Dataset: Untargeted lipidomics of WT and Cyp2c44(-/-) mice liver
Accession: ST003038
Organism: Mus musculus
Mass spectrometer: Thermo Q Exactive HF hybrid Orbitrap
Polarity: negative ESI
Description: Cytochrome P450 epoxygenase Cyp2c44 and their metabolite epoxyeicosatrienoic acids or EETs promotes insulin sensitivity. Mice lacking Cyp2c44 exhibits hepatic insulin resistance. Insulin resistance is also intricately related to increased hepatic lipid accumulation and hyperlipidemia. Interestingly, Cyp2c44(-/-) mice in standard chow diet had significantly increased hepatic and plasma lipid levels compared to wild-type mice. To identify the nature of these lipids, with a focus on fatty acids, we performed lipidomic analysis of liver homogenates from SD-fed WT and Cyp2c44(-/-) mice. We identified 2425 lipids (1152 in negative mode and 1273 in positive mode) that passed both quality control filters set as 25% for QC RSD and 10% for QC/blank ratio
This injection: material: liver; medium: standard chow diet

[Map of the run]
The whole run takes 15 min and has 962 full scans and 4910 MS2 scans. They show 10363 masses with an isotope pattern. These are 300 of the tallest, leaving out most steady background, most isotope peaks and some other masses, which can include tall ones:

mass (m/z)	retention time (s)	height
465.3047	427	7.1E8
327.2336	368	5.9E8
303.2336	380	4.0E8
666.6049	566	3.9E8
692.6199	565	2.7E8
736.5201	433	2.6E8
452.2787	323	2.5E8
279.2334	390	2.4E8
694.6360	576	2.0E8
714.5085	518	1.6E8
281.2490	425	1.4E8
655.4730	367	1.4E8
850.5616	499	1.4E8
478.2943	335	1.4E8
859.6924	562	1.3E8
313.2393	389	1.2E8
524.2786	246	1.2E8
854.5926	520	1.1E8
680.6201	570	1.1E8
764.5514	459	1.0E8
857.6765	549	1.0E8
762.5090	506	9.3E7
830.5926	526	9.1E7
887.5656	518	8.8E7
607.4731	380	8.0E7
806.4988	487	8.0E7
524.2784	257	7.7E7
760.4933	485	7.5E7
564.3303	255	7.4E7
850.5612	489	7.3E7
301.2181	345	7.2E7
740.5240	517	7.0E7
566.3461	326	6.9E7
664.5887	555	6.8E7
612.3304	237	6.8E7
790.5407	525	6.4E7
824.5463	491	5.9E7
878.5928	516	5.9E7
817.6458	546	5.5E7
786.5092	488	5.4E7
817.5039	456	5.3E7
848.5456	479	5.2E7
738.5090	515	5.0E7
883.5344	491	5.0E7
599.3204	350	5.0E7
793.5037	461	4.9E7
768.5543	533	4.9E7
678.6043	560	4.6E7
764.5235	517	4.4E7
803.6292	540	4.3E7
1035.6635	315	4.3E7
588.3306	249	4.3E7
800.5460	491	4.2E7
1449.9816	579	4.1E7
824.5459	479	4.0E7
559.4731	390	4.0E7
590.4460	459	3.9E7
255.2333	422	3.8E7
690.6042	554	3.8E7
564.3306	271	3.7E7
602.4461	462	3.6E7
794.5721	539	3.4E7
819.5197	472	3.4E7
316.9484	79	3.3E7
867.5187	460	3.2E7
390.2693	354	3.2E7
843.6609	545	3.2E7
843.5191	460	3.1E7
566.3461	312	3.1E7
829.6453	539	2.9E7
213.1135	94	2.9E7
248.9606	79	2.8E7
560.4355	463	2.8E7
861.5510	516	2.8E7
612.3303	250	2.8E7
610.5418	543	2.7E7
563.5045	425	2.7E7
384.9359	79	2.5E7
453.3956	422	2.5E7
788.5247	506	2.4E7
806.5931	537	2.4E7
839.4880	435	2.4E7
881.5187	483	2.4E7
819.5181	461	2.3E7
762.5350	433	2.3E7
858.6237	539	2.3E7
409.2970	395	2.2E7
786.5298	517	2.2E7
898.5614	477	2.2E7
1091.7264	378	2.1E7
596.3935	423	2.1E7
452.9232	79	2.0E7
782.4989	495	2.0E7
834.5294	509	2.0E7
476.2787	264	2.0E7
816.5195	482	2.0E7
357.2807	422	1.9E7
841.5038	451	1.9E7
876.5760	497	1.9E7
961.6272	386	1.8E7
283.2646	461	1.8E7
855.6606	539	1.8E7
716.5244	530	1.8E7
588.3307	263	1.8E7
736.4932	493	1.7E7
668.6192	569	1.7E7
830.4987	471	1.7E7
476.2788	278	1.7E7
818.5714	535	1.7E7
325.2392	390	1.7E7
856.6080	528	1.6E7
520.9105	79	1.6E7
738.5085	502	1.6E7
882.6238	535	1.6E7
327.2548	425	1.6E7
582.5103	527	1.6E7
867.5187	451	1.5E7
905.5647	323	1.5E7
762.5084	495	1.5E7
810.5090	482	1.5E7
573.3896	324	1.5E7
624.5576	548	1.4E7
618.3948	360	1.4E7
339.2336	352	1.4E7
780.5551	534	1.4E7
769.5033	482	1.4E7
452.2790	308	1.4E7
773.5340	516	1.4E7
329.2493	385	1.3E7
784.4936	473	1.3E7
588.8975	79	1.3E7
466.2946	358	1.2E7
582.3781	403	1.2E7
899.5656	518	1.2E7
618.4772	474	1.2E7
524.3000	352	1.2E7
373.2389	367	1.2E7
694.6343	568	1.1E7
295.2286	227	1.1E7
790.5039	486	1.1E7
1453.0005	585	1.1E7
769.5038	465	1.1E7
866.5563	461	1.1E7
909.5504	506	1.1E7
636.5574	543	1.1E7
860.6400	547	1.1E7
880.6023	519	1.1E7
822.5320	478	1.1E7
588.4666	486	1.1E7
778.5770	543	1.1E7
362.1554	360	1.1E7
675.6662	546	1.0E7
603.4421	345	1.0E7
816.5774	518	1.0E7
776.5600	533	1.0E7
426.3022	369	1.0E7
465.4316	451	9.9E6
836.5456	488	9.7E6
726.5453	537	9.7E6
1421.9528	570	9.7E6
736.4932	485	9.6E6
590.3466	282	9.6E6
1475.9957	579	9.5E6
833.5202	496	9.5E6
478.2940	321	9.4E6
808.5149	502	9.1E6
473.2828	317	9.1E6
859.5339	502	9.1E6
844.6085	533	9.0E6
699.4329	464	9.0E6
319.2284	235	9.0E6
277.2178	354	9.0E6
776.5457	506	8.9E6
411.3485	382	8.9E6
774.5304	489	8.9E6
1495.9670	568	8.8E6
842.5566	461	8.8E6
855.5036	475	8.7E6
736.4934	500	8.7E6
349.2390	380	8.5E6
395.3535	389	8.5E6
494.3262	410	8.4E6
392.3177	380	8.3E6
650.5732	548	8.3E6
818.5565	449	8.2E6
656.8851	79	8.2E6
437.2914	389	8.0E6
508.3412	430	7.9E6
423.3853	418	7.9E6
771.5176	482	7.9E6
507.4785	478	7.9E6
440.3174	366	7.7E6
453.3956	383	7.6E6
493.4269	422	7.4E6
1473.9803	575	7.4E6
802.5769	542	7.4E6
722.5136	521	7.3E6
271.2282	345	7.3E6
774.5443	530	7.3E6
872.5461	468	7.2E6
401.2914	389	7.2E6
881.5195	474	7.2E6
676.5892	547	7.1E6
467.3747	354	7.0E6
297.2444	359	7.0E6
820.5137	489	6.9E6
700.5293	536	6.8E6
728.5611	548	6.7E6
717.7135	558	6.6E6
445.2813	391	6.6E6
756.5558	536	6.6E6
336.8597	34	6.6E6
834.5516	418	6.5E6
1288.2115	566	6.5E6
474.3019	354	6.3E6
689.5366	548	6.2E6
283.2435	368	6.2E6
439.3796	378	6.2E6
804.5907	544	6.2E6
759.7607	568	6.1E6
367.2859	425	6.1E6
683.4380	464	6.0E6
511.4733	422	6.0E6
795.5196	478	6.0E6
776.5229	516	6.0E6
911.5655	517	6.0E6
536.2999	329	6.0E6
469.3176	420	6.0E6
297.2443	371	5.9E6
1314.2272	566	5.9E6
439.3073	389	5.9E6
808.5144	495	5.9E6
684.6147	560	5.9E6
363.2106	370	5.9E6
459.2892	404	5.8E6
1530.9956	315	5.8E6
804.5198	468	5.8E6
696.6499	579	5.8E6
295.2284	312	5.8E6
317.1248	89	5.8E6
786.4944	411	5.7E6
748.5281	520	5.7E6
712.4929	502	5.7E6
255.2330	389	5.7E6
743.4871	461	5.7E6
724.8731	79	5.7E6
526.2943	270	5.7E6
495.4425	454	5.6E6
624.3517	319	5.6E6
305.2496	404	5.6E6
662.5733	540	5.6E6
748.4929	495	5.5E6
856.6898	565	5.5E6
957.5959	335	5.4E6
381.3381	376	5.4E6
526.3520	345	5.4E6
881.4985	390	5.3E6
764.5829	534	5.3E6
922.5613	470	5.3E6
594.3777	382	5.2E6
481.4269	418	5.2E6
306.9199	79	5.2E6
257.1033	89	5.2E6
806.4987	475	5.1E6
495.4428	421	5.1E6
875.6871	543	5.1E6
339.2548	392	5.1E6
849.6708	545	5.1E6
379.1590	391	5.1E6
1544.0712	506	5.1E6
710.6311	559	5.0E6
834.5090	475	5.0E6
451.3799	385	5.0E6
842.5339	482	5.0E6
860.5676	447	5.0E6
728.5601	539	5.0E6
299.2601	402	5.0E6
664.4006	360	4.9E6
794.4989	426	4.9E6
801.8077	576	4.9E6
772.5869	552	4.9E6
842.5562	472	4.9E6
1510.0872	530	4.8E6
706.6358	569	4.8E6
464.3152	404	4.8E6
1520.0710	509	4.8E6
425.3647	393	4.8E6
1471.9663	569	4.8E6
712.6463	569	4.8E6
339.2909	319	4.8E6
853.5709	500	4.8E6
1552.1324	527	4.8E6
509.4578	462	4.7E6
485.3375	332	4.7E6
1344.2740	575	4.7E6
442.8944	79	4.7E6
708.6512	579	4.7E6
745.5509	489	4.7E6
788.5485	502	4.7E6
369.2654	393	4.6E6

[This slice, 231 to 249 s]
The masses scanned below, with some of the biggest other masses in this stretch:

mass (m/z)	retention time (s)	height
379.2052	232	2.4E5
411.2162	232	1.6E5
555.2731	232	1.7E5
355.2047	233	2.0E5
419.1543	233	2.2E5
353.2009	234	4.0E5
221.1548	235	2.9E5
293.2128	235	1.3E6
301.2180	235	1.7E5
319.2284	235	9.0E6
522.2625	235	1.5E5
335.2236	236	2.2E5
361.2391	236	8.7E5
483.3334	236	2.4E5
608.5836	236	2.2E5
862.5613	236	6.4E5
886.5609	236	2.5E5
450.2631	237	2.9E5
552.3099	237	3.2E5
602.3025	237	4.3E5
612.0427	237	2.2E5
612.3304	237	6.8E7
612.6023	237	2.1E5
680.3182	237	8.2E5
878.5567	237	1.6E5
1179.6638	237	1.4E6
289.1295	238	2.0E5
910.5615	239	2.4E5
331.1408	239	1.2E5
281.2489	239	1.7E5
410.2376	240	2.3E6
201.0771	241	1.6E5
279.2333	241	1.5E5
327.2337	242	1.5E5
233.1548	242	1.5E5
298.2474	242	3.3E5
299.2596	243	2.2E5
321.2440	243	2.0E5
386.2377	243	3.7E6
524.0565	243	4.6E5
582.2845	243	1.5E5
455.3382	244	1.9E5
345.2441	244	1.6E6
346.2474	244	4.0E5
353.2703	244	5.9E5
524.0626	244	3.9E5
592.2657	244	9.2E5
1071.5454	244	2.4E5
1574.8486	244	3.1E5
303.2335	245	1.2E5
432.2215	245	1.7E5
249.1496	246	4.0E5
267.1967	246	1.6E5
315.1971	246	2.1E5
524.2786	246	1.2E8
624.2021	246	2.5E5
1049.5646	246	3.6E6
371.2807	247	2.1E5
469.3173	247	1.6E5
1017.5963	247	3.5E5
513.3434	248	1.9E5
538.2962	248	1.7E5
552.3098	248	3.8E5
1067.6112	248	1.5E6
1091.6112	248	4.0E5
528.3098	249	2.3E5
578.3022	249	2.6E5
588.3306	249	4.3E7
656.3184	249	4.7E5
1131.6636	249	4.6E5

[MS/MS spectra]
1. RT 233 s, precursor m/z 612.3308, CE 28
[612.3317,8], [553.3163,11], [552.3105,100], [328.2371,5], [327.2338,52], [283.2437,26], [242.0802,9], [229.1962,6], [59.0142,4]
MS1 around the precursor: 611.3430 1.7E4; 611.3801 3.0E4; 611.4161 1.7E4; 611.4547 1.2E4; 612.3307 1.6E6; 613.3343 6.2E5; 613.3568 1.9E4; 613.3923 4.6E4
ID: lysophosphatidylcholine; LPC 22:6; C30H50NO7P; [M+HCOO]-. The chain is known only by its carbons and double bonds.
Peaks: 612.3317 = C31H51NO9P- (precursor); 552.3105 = C29H47NO7P-; 327.2338 = C22H31O2-; 283.2437 = C21H31-; 242.0802 = C7H17NO6P-; 229.1962 = C17H25-; 59.0142 = C2H3O2-

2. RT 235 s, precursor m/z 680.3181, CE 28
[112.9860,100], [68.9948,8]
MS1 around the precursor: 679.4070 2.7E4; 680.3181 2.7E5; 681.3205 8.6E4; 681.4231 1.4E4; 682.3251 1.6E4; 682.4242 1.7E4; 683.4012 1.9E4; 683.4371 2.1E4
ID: Appears at about the same time as scan 1, and the two masses fit one molecule, C30H50NO7P, as [M+HCOO]- there and [M+HCOO+HCOONa]- here. So this ion is probably C32H52NNaO11P-.
Peaks: 112.9860 = C2H2NaO4-

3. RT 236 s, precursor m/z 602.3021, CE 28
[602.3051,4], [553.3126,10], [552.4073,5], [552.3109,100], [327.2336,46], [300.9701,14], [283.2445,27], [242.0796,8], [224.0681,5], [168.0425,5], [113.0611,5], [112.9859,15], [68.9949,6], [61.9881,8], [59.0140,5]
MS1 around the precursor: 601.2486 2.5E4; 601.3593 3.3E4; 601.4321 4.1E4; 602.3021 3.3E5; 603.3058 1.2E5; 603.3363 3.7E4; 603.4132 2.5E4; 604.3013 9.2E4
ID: Appears at about the same time as scan 1, and together they fit one molecule, C30H50NO7P, as [M+HCOO]- there and [M+Cl]- here. That would make the ion C30H50ClNO7P-.

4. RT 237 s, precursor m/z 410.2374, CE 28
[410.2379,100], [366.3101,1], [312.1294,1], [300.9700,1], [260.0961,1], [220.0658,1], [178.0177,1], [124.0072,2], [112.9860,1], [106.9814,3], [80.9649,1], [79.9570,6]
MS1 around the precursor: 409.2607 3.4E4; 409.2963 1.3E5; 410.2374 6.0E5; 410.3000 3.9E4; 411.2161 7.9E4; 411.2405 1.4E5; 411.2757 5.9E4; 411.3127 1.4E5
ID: A weak lead: FA 20:4 amide of taurine, C22H37NO4S, [M-H]-. (p = 0.50).
Peaks: 410.2379 = C22H36NO4S- (precursor); 260.0961 = C11H18NO4S-; 220.0658 = C8H14NO4S-; 178.0177 = C5H8NO4S-; 124.0072 = C2H6NO3S-; 106.9814 = C2H3O3S-; 80.9649 = HO3S-

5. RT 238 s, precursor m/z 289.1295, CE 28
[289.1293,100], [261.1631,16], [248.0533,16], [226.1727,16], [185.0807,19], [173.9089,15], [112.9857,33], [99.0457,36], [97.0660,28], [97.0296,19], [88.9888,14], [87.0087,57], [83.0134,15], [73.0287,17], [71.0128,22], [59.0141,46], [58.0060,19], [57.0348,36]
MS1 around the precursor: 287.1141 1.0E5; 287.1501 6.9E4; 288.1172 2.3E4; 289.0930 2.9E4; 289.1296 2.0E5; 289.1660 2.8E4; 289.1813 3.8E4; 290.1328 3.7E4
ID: Best ion formula, uncertain: C13H21O7-. (p = 0.73).
Peaks: 289.1293 = C13H21O7- (precursor); 99.0457 = C5H7O2-; 97.0660 = C6H9O-; 97.0296 = C5H5O2-; 88.9888 = C2HO4-; 87.0087 = C3H3O3-; 83.0134 = C4H3O2-; 73.0287 = C3H5O2-; 59.0141 = C2H3O2-; 57.0348 = C3H5O-

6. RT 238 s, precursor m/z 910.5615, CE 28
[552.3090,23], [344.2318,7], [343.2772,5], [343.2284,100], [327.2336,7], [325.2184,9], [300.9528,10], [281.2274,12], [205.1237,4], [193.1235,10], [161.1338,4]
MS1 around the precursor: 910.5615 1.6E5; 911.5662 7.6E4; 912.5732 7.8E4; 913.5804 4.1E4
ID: A weak lead: PE 46:11, C51H80NO8P, [M+HCOO]-. (p = 0.59).
Peaks: 552.3090 = C29H47NO7P-; 343.2284 = C22H31O3-; 327.2336 = C22H31O2-; 325.2184 = C22H29O2-; 281.2274 = C21H29-; 205.1237 = C13H17O2-; 193.1235 = C12H17O2-; 161.1338 = C12H17-

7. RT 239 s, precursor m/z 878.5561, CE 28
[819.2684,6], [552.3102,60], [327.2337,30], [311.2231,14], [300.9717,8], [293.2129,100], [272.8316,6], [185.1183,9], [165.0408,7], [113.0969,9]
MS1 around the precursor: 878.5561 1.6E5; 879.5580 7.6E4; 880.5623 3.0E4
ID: Best ion formula, uncertain: C48H81NO11P-. (p = 0.51).
Peaks: 552.3102 = C29H47NO7P-; 327.2337 = C22H31O2-; 311.2231 = C18H31O4-; 293.2129 = C18H29O3-; 185.1183 = C10H17O3-; 165.0408 = C5H9O6-; 113.0969 = C7H13O-

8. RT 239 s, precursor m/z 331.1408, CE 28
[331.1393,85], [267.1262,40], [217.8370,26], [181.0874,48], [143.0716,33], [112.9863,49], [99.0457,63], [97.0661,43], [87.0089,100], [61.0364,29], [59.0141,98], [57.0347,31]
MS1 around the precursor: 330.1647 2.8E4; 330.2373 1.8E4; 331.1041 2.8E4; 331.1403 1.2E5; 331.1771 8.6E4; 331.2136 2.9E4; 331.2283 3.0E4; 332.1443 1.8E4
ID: Best ion formula, uncertain: C15H23O8-. A better scan would help confirm this. (p = 0.72) The spectrum may be mixed.
Peaks: 331.1393 = C15H23O8- (precursor); 181.0874 = C10H13O3-; 143.0716 = C7H11O3-; 99.0457 = C5H7O2-; 97.0661 = C6H9O-; 87.0089 = C3H3O3-; 59.0141 = C2H3O2-; 57.0347 = C3H5O-

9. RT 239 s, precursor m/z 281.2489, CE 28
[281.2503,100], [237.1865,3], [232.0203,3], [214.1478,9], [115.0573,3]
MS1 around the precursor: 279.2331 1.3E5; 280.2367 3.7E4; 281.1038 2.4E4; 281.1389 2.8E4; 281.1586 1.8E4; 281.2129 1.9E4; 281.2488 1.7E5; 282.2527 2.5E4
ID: Ion formula C18H33O2-; adduct and structure open.

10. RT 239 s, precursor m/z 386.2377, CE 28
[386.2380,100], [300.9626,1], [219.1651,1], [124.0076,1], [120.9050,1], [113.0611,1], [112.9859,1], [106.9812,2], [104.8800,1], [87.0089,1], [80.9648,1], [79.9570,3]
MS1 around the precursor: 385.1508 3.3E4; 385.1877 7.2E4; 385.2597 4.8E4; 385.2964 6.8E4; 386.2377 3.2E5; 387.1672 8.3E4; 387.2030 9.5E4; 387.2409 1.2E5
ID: A weak lead: FA 18:2 amide of taurine, C20H37NO4S, [M-H]-. (p = 0.57).
Peaks: 386.2380 = C20H36NO4S- (precursor); 124.0076 = C2H6NO3S-; 113.0611 = C6H9O2-; 106.9812 = C2H3O3S-; 87.0089 = C3H3O3-; 80.9648 = HO3S-

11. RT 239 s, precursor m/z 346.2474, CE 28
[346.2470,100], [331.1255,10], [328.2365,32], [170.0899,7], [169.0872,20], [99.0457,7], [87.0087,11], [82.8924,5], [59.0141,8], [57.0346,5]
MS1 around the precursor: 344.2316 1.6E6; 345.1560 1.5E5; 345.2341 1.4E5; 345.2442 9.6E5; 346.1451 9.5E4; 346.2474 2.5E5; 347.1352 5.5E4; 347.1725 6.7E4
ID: Precursor loses H2O to 328.2365. Low-mass fragments fit 99.0457 C5H7O2-, 87.0087 C3H3O3-, 59.0141 C2H3O2-, 57.0346 C3H5O-.

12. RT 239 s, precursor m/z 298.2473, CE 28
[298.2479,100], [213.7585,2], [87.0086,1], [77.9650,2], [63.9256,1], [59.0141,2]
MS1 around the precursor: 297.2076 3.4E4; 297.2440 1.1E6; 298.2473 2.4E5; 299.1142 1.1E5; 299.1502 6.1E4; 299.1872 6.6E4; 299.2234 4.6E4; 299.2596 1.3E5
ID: Ion formula C18H33O3-; adduct and structure open. The selected precursor is its M+1 isotope peak.

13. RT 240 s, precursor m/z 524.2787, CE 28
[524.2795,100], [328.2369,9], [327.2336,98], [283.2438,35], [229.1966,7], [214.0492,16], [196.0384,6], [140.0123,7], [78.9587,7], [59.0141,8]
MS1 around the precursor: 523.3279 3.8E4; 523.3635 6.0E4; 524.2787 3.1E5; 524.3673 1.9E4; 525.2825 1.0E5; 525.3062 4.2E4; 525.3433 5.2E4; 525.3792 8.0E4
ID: lysophosphatidylethanolamine; LPE 22:6; C27H44NO7P; [M-H]-. The chain is known only by its carbons and double bonds.
Peaks: 524.2795 = C27H43NO7P- (precursor); 327.2336 = C22H31O2-; 283.2438 = C21H31-; 229.1966 = C17H25-; 214.0492 = C5H13NO6P-; 196.0384 = C5H11NO5P-; 140.0123 = C2H7NO4P-; 78.9587 = O3P-; 59.0141 = C2H3O2-

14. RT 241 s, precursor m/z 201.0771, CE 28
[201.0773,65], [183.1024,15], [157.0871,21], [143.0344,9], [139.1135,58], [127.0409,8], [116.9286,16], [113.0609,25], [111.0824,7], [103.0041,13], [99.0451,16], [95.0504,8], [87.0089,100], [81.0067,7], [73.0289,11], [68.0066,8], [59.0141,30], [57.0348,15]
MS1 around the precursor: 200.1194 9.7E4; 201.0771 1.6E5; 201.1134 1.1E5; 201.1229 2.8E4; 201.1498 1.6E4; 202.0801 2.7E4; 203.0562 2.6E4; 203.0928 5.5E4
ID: Best ion formula, uncertain: C9H13O5-. (p = 0.85).
Peaks: 201.0773 = C9H13O5- (precursor); 157.0871 = C8H13O3-; 143.0344 = C6H7O4-; 127.0409 = C6H7O3-; 113.0609 = C6H9O2-; 111.0824 = C7H11O-; 103.0041 = C3H3O4-; 99.0451 = C5H7O2-; 95.0504 = C6H7O-; 87.0089 = C3H3O3-; 73.0289 = C3H5O2-; 59.0141 = C2H3O2-; 57.0348 = C3H5O-

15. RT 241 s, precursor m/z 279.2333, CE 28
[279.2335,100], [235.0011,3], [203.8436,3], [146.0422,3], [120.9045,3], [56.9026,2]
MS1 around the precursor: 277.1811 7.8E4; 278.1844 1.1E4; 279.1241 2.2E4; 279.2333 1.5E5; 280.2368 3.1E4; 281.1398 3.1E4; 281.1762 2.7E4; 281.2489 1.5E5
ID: Best ion formula, uncertain: C18H31O2-.

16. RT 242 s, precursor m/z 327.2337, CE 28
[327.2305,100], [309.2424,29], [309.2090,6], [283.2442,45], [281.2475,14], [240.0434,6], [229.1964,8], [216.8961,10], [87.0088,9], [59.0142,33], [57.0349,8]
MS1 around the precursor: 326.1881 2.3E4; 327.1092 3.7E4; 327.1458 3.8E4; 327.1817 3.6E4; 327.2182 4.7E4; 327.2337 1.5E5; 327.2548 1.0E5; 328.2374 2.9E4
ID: Precursor loses CO2 to 283.2442. Low-mass fragments fit 87.0088 C3H3O3-, 59.0142 C2H3O2-, 57.0349 C3H5O-. The spectrum may be mixed.

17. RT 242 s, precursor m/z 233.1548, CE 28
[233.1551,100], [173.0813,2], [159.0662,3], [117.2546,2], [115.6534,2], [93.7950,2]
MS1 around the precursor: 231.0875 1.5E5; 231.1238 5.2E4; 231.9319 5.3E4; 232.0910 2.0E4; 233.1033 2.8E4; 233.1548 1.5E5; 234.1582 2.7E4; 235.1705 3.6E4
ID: Ion formula C15H21O2-; adduct and structure open. A better scan would help confirm this.

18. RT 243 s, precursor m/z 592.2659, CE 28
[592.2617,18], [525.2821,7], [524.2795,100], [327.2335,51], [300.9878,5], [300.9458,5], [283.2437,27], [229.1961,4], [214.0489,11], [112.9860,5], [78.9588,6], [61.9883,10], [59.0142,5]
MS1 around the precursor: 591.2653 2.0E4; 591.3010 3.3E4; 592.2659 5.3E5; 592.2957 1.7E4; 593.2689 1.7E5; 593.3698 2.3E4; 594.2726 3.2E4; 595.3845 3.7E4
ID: Comes out with scan 13, and the two masses fit one molecule, C27H44NO7P, as [M-H]- there and [M-H+HCOONa]- here. So this ion is probably C28H44NNaO9P-.
Peaks: 592.2617 = C28H44NNaO9P- (precursor); 524.2795 = C27H43NO7P-; 327.2335 = C22H31O2-; 283.2437 = C21H31-; 229.1961 = C17H25-; 112.9860 = C2H2NaO4-; 78.9588 = O3P-; 59.0142 = C2H3O2-

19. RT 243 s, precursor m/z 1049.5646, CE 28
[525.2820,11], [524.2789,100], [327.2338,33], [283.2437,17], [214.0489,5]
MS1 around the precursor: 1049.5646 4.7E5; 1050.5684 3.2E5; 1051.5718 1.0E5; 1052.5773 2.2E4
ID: Appears at about the same time as scan 13, and together they fit one molecule, C27H44NO7P, as [M-H]- there and [2M-H]- here. The ion is then C54H87N2O14P2-.

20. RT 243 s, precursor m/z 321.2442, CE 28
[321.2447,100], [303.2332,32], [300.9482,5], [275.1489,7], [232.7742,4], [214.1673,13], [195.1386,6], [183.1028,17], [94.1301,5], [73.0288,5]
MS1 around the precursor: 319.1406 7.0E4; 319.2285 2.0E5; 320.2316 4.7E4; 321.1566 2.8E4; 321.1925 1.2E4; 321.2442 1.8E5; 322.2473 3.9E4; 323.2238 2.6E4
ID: Likely formula C20H34O3 ([M-H]-, ion C20H33O3-). (p = 0.94).
Peaks: 321.2447 = C20H33O3- (precursor); 303.2332 = C20H31O2-; 195.1386 = C12H19O2-; 183.1028 = C10H15O3-; 73.0288 = C3H5O2-

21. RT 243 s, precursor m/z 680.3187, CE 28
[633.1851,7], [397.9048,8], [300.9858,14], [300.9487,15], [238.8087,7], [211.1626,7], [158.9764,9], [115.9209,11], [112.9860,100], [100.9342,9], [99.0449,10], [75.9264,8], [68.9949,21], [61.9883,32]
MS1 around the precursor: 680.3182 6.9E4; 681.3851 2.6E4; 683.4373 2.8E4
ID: Elutes with scan 1, and together they fit one molecule, C30H50NO7P, as [M+HCOO]- there and [M+HCOO+HCOONa]- here. The ion is then C32H52NNaO11P-.
Peaks: 112.9860 = C2H2NaO4-; 99.0449 = C5H7O2-

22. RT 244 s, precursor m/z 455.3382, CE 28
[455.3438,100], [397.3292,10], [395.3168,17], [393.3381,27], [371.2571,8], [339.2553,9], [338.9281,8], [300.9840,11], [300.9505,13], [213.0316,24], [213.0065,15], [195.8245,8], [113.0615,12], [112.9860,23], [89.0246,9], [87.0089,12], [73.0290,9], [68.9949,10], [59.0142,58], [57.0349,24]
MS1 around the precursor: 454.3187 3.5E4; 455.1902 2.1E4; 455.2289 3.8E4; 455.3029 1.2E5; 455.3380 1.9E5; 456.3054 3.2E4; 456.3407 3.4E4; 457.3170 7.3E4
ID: Precursor loses C2H4O2 to 395.3168. Low-mass fragments fit 113.0615 C6H9O2-, 89.0246 C3H5O3-, 87.0089 C3H3O3-, 73.0290 C3H5O2-, 59.0142 C2H3O2-, 57.0349 C3H5O-.

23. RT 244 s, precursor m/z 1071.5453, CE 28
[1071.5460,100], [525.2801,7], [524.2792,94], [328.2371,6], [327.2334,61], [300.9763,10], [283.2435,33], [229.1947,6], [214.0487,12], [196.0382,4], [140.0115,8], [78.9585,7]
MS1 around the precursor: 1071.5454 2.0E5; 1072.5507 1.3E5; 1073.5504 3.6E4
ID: Comes out with scan 13, and the two masses fit one molecule, C27H44NO7P, as [M-H]- there and [2M+Na-2H]- here. That would make the ion C54H86N2NaO14P2-.
Peaks: 1071.5460 = C54H86N2NaO14P2- (precursor); 78.9585 = O3P-

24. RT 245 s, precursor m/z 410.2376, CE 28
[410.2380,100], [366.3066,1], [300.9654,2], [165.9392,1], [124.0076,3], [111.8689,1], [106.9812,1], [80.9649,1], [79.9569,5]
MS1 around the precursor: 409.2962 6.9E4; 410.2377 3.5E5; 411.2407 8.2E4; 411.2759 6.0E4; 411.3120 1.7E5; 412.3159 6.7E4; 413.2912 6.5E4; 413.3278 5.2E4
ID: A weak lead: FA 20:4 amide of taurine, C22H37NO4S, [M-H]-. (p = 0.62).
Peaks: 410.2380 = C22H36NO4S- (precursor); 124.0076 = C2H6NO3S-; 106.9812 = C2H3O3S-; 80.9649 = HO3S-

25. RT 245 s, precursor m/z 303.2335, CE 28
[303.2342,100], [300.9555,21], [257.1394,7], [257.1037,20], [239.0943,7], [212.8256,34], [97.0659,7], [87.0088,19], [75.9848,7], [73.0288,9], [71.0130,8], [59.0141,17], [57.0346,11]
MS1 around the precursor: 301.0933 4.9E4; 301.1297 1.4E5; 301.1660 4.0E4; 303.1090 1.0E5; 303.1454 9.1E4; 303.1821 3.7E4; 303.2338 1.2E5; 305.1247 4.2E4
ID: Ion formula C20H31O2-; adduct and structure open. A better scan would help confirm this. The spectrum may be mixed.

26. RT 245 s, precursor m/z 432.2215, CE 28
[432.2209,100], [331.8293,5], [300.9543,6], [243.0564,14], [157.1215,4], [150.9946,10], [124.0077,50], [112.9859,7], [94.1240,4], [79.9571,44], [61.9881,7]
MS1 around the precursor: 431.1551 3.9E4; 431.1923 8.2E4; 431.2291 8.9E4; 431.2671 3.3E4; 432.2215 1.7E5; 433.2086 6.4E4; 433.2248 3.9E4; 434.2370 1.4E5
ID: Best ion formula, uncertain: C22H35NNaO4S-. This ion alone may not settle the call. (p = 0.77).
Peaks: 432.2209 = C22H35NNaO4S- (precursor); 243.0564 = C10H13NO4S-•; 124.0077 = C2H6NO3S-; 112.9859 = C2H2NaO4-

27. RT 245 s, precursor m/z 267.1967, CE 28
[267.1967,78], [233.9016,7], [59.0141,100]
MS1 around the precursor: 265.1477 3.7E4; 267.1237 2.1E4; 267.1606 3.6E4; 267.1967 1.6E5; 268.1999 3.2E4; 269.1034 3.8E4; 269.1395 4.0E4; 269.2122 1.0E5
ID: Best ion formula, uncertain: C16H27O3-. A better scan would help confirm this. (p = 0.87).
Peaks: 267.1967 = C16H27O3- (precursor); 59.0141 = C2H3O2-

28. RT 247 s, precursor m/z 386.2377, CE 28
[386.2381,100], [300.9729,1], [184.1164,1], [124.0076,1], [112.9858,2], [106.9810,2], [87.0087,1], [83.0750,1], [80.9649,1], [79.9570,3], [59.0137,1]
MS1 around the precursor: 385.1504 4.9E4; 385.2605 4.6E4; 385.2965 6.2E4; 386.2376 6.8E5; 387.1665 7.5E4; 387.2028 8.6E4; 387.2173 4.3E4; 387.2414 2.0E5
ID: A weak lead: FA 18:2 amide of taurine, C20H37NO4S, [M-H]-. (p = 0.57).
Peaks: 386.2381 = C20H36NO4S- (precursor); 184.1164 = C10H18NS-; 124.0076 = C2H6NO3S-; 106.9810 = C2H3O3S-; 87.0087 = C3H3O3-; 80.9649 = HO3S-; 59.0137 = C2H3O2-

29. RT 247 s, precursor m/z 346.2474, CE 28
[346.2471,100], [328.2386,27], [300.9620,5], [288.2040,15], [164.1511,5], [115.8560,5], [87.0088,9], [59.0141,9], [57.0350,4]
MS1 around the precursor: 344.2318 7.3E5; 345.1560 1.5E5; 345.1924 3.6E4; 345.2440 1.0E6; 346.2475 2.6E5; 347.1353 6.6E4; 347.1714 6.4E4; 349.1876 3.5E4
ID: Low-mass fragments fit 87.0088 C3H3O3-, 59.0141 C2H3O2-, 57.0350 C3H5O-.

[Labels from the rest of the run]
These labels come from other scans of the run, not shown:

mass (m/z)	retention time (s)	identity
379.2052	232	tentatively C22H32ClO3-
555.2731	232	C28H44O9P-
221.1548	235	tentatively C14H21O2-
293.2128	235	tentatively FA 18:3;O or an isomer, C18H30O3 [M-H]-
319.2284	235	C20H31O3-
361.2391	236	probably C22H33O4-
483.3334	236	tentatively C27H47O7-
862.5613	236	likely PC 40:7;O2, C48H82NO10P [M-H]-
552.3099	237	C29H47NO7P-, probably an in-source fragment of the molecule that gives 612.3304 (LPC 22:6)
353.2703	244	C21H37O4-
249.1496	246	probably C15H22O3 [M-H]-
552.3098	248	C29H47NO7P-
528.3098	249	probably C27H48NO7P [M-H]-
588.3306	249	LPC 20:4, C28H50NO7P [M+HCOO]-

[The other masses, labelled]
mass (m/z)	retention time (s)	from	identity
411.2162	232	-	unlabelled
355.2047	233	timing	probably [M+Cl]- of the molecule that gives 319.2284 (C20H32O3)
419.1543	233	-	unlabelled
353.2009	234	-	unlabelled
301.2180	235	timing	probably [M-H-H2O]- of the molecule that gives 319.2284 (C20H32O3)
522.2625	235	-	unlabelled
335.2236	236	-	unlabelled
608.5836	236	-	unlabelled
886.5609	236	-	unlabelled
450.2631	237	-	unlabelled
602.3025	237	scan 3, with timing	probably [M+Cl]- of the molecule that gives 612.3304 (LPC 22:6)
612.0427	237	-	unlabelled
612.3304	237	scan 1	LPC 22:6, C30H50NO7P [M+HCOO]-
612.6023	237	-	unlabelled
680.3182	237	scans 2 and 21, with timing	probably [M+HCOO+HCOONa]- of the molecule that gives 612.3304 (LPC 22:6)
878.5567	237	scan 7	tentatively C48H81NO11P-
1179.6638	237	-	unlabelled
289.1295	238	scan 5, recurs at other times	tentatively C13H21O7- (perhaps background, or a peak's tail)
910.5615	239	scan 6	tentatively PE 46:11, C51H80NO8P [M+HCOO]-
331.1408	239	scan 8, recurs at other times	tentatively C15H23O8- (the spectrum may be mixed) (perhaps background, or a peak's tail)
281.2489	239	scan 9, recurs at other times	probably C18H33O2- (perhaps background, or a peak's tail)
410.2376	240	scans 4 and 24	tentatively FA 20:4 amide of taurine, C22H37NO4S [M-H]-
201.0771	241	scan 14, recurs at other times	tentatively C9H13O5- (perhaps background, or a peak's tail)
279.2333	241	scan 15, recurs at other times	tentatively C18H31O2- (perhaps background, or a peak's tail)
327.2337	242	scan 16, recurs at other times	unlabelled (perhaps background, or a peak's tail)
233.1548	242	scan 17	probably C15H21O2-
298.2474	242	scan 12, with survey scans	probably an isotope peak of 297.2441
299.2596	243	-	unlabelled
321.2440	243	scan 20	probably C20H34O3 [M-H]-
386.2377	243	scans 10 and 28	tentatively FA 18:2 amide of taurine, C20H37NO4S [M-H]-
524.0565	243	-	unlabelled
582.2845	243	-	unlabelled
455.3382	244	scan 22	unlabelled
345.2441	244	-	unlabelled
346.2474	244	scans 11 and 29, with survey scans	probably an isotope peak of 345.2441
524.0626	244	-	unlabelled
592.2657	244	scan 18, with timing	probably [M-H+HCOONa]- of the molecule that gives 524.2786 (LPE 22:6)
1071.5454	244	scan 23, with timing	probably [2M+Na-2H]- of the molecule that gives 524.2786 (LPE 22:6)
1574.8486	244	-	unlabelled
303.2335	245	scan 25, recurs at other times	probably C20H31O2- (the spectrum may be mixed) (perhaps background, or a peak's tail)
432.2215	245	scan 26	tentatively C22H35NNaO4S-
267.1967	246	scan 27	tentatively C16H27O3-
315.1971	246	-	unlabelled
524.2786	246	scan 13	LPE 22:6, C27H44NO7P [M-H]-
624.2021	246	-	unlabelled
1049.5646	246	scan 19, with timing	probably [2M-H]- of the molecule that gives 524.2786 (LPE 22:6)
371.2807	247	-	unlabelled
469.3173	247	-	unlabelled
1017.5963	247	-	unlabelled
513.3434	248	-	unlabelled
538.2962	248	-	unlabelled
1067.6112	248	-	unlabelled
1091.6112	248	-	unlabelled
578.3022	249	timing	probably [M+Cl]- of the molecule that gives 588.3306 (LPC 20:4)
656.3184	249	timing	probably [M+HCOO+HCOONa]- of the molecule that gives 588.3306 (LPC 20:4)
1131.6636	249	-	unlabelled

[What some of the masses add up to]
- At 235 s, 3 masses probably come from one molecule, C20H32O3: 319.2284 [M-H]-, 355.2047 [M+Cl]- and 301.2180 [M-H-H2O]-.
- At 237 s, 4 masses probably come from one molecule, LPC 22:6 (C30H50NO7P): 612.3304 [M+HCOO]-, 602.3025 [M+Cl]-, 680.3182 [M+HCOO+HCOONa]- and 552.3099 fragment.
- At 246 s, 4 masses probably come from one molecule, LPE 22:6 (C27H44NO7P): 524.2786 [M-H]-, 592.2657 [M-H+HCOONa]-, 1049.5646 [2M-H]- and 1071.5454 [2M+Na-2H]-.
- At 249 s, 3 masses probably come from one molecule, LPC 20:4 (C28H50NO7P): 588.3306 [M+HCOO]-, 578.3022 [M+Cl]- and 656.3184 [M+HCOO+HCOONa]-.